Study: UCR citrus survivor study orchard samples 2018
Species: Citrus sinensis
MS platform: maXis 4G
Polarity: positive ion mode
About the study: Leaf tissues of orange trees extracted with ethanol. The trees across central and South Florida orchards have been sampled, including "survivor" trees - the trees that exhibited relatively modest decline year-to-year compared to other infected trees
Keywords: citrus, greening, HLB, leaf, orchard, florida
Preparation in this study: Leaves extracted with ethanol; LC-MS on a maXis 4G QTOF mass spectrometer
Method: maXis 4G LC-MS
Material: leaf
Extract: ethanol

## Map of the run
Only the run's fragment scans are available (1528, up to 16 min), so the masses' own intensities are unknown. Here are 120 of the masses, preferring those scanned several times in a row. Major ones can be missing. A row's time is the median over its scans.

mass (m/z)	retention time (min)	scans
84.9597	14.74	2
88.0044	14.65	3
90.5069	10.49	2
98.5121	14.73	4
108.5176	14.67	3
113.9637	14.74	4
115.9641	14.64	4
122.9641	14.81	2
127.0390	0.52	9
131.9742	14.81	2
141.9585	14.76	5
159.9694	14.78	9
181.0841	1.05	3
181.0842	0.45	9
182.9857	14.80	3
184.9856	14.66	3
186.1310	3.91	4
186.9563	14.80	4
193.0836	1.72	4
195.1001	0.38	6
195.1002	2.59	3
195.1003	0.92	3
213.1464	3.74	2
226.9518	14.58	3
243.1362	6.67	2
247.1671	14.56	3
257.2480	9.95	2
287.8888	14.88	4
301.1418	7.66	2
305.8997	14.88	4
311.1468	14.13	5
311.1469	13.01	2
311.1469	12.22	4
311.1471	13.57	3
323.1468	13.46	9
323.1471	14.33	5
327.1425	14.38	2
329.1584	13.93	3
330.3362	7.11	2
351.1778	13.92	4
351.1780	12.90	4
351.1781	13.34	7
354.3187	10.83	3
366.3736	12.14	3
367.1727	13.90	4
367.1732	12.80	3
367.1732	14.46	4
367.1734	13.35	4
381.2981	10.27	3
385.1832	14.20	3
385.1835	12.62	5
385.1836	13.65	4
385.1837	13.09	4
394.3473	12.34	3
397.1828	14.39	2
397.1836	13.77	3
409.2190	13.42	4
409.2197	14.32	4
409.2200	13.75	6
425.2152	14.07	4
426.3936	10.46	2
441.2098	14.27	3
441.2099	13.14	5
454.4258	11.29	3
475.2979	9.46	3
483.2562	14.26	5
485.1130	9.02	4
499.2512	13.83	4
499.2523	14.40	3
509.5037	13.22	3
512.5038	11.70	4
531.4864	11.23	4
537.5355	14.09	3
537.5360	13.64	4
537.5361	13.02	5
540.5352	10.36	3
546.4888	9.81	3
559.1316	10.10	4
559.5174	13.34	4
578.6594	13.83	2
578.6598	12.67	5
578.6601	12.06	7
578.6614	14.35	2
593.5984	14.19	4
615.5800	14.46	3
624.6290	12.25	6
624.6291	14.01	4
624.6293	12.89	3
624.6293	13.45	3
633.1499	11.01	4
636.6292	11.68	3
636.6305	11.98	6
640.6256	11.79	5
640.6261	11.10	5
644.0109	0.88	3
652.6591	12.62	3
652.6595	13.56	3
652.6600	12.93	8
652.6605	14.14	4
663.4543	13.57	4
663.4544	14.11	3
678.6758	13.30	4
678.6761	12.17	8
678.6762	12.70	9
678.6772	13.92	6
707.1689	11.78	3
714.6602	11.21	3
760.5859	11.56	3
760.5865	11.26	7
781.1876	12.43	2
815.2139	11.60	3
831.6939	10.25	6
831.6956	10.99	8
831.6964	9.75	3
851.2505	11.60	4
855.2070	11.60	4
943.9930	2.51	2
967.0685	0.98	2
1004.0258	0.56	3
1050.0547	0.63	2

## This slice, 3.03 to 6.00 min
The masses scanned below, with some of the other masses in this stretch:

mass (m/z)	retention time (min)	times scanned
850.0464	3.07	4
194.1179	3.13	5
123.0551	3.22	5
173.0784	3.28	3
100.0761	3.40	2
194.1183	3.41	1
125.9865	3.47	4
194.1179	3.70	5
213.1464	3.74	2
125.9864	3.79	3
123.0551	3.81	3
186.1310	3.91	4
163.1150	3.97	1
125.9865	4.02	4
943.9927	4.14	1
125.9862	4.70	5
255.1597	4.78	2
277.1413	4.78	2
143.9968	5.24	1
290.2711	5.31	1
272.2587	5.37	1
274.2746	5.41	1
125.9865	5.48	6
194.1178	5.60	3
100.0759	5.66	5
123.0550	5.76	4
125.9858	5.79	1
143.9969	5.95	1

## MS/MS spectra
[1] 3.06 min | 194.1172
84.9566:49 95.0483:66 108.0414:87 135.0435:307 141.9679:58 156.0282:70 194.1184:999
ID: Ion formula C11H16NO2+; adduct and structure open.
Fragment ions: 95.0483 = C6H7O+; 135.0435 = C8H7O2+; 194.1184 = precursor

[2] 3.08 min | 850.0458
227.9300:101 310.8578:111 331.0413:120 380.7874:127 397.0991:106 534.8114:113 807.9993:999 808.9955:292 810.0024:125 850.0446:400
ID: Mass differences fit C3H6 to 807.9993.

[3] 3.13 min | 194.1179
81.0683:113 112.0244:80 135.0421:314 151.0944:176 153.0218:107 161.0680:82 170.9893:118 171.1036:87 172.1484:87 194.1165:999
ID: Ion formula C11H16NO2+; adduct and structure open. This scan alone may not settle the call.

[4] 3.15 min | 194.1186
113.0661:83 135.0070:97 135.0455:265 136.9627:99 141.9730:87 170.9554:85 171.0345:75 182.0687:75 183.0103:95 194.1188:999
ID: Tentative composition C11H16NO2+. This scan alone may not settle the call.

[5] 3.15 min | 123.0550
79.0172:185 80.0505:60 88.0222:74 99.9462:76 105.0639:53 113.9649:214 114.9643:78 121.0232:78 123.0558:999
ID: Tentative composition C6H7N2O+. This scan alone may not settle the call.

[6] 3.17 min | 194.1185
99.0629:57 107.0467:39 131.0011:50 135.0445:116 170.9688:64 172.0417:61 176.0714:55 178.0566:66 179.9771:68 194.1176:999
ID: Tentative composition C11H16NO2+. This scan alone may not settle the call.

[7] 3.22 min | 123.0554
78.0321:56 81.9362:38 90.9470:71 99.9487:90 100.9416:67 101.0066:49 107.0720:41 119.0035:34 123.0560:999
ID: Tentative composition C6H7N2O+.

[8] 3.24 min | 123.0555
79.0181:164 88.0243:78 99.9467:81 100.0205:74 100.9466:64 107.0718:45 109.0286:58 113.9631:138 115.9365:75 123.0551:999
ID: Likely formula C6H6N2O ([M+H]+, ion C6H7N2O+).

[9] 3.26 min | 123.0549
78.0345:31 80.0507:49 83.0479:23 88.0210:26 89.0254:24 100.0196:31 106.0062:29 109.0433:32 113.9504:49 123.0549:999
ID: Tentative composition C6H7N2O+.

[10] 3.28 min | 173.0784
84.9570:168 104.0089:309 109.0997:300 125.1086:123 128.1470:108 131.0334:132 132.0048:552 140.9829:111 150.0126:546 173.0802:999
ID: Unassigned.

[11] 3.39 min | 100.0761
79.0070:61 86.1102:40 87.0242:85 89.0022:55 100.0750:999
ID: Tentative composition C5H10NO+. This ion alone may not settle the call.

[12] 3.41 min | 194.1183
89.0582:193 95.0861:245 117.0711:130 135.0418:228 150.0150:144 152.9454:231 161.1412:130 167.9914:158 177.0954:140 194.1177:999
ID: Tentative composition C11H16NO2+. This scan alone may not settle the call.

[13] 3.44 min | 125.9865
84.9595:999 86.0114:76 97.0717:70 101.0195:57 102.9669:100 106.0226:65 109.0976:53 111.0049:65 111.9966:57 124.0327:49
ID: Likely inorganic or metal-containing ion.

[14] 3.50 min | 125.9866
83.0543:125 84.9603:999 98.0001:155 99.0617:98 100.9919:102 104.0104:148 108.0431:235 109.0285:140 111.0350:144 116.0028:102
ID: Likely inorganic or metal-containing ion. This scan alone may not settle the call.

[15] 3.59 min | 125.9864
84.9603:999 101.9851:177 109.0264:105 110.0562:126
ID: Likely inorganic or metal-containing ion.

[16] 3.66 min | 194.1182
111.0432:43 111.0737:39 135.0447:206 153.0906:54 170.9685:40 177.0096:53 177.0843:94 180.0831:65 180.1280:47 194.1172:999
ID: Tentative composition C11H16NO2+.

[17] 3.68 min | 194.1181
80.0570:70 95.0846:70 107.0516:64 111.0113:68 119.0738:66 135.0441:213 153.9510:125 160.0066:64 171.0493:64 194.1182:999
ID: Tentative composition C11H16NO2+.

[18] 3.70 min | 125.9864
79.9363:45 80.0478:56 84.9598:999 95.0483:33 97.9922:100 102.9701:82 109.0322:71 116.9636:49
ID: Probably not a sample metabolite as such: calcium adduct ion, CaC3H4NO2+.

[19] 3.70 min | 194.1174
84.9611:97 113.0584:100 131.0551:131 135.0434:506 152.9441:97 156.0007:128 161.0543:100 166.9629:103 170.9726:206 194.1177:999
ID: Tentative composition C11H16NO2+.

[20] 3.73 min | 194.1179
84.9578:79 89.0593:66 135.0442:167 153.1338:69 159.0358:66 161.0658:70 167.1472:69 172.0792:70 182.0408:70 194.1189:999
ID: Tentative composition C11H16NO2+.

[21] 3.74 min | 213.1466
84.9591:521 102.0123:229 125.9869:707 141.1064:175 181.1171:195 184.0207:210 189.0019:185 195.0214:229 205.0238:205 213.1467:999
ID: No annotation.

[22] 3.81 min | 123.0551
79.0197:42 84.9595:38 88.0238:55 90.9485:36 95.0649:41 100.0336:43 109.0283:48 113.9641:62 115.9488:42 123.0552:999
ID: Tentative composition C6H7N2O+.

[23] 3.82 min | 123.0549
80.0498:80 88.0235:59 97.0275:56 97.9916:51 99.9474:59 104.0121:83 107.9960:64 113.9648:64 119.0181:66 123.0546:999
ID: Tentative composition C6H7N2O+. This scan alone may not settle the call.

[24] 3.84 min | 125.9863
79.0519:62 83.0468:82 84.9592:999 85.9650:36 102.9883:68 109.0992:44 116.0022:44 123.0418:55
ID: Likely inorganic or metal-containing ion. This scan alone may not settle the call.

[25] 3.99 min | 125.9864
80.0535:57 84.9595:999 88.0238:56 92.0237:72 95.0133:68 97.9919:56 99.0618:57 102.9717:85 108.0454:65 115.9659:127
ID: Probably not a sample metabolite as such: calcium adduct ion, CaC3H4NO2+.

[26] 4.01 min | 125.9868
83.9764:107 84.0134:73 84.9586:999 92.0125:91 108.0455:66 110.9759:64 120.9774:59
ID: Likely inorganic or metal-containing ion.

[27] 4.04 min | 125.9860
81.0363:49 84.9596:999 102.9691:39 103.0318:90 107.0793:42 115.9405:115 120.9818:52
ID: Probably not a sample metabolite as such: calcium adduct ion, CaC3H4NO2+.

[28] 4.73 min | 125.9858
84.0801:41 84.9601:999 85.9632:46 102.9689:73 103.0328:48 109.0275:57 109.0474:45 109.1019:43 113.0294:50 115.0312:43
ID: Probably not a sample metabolite as such: calcium adduct ion, CaC3H4NO2+.

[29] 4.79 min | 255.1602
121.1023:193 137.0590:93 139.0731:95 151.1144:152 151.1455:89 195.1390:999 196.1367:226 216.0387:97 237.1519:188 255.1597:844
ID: Tentative composition C14H23O4+. This scan alone may not settle the call.

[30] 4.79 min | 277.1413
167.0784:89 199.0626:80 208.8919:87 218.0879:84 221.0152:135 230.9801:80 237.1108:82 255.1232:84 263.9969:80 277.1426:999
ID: Tentative composition C14H22NaO4+. This ion alone may not settle the call.

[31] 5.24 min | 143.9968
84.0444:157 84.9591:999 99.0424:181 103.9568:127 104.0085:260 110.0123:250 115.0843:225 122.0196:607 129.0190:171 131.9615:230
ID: No confident match or formula.

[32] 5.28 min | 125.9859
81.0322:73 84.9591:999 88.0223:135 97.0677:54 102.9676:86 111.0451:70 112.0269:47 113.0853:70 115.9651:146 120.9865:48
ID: Likely inorganic or metal-containing ion. This scan alone may not settle the call.

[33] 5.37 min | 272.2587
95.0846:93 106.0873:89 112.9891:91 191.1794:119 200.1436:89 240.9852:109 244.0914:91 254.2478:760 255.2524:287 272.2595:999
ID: Ion formula C16H34NO2+; adduct and structure open.
Fragment ions: 95.0846 = C7H11+; 191.1794 = C14H23+; 254.2478 = C16H32NO+; 272.2595 = precursor

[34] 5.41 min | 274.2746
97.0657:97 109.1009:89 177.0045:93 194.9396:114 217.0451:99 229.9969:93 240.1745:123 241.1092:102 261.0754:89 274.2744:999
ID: Tentative composition C16H36NO2+.

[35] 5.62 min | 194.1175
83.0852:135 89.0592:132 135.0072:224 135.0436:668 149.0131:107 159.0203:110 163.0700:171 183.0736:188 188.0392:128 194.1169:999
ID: Tentative composition C11H16NO2+.

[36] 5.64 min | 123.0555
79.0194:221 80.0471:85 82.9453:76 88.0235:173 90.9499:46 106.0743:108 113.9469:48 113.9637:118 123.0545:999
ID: Tentative composition C6H7N2O+. This scan alone may not settle the call.

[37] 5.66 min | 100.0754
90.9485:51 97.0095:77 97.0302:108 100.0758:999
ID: Tentative composition C5H10NO+. This scan alone may not settle the call.

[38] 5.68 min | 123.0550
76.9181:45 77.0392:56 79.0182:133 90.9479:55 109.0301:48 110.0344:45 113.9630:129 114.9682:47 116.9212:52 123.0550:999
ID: Likely formula C6H6N2O ([M+H]+, ion C6H7N2O+).

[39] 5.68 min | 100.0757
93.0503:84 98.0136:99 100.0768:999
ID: Tentative composition C5H10NO+. This scan alone may not settle the call.

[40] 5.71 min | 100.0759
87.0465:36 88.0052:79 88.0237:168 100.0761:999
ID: Tentative composition C5H10NO+.

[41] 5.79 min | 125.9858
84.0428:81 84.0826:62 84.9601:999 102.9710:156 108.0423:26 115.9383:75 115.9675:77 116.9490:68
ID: Probably not a sample metabolite as such: calcium adduct ion, CaC3H4NO2+.

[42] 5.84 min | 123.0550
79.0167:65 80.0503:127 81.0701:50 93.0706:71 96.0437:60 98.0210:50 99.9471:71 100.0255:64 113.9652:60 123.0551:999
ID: Tentatively Nicotinamide, NC(=O)c1cccnc1 (C6H6N2O, [M+H]+).

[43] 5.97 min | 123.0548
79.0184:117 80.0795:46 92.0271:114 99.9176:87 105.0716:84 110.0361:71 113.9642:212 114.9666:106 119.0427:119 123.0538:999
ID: Ion formula C6H7N2O+; adduct and structure open. This scan alone may not settle the call.

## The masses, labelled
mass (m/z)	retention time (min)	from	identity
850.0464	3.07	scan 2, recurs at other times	unassigned (perhaps background, or a peak's tail)
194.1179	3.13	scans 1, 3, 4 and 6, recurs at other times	C11H16NO2+ (perhaps background, or a peak's tail)
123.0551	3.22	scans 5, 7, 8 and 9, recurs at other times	probably C6H6N2O [M+H]+ (perhaps background, or a peak's tail)
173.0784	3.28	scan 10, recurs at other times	unassigned (perhaps background, or a peak's tail)
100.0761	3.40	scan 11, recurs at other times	tentatively C5H10NO+ (perhaps background, or a peak's tail)
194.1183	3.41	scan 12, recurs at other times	tentatively C11H16NO2+ (perhaps background, or a peak's tail)
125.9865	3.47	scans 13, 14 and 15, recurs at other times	probably an inorganic or metal-containing ion (perhaps background, or a peak's tail)
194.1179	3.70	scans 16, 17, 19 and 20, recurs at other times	tentatively C11H16NO2+ (perhaps background, or a peak's tail)
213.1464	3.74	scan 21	unassigned
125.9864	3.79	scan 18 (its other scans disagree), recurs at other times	probably a calcium adduct ion (perhaps background, or a peak's tail)
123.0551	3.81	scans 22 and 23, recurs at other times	tentatively C6H7N2O+ (perhaps background, or a peak's tail)
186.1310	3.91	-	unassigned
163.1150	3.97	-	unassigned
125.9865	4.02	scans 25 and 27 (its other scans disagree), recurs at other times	probably a calcium adduct ion (perhaps background, or a peak's tail)
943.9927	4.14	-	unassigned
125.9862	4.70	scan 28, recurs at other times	probably a calcium adduct ion (perhaps background, or a peak's tail)
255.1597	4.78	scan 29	tentatively C14H23O4+
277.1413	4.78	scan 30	tentatively C14H22NaO4+
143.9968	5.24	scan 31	unassigned
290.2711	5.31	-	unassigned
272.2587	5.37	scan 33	C16H34NO2+
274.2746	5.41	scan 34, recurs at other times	tentatively C16H36NO2+ (perhaps background, or a peak's tail)
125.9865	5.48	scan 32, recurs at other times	probably an inorganic or metal-containing ion (perhaps background, or a peak's tail)
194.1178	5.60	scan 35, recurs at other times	tentatively C11H16NO2+ (perhaps background, or a peak's tail)
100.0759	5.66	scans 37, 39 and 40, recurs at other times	tentatively C5H10NO+ (perhaps background, or a peak's tail)
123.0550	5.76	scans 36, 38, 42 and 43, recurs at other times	tentatively Nicotinamide, C6H6N2O [M+H]+ (perhaps background, or a peak's tail)
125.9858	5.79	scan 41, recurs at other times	probably a calcium adduct ion (perhaps background, or a peak's tail)
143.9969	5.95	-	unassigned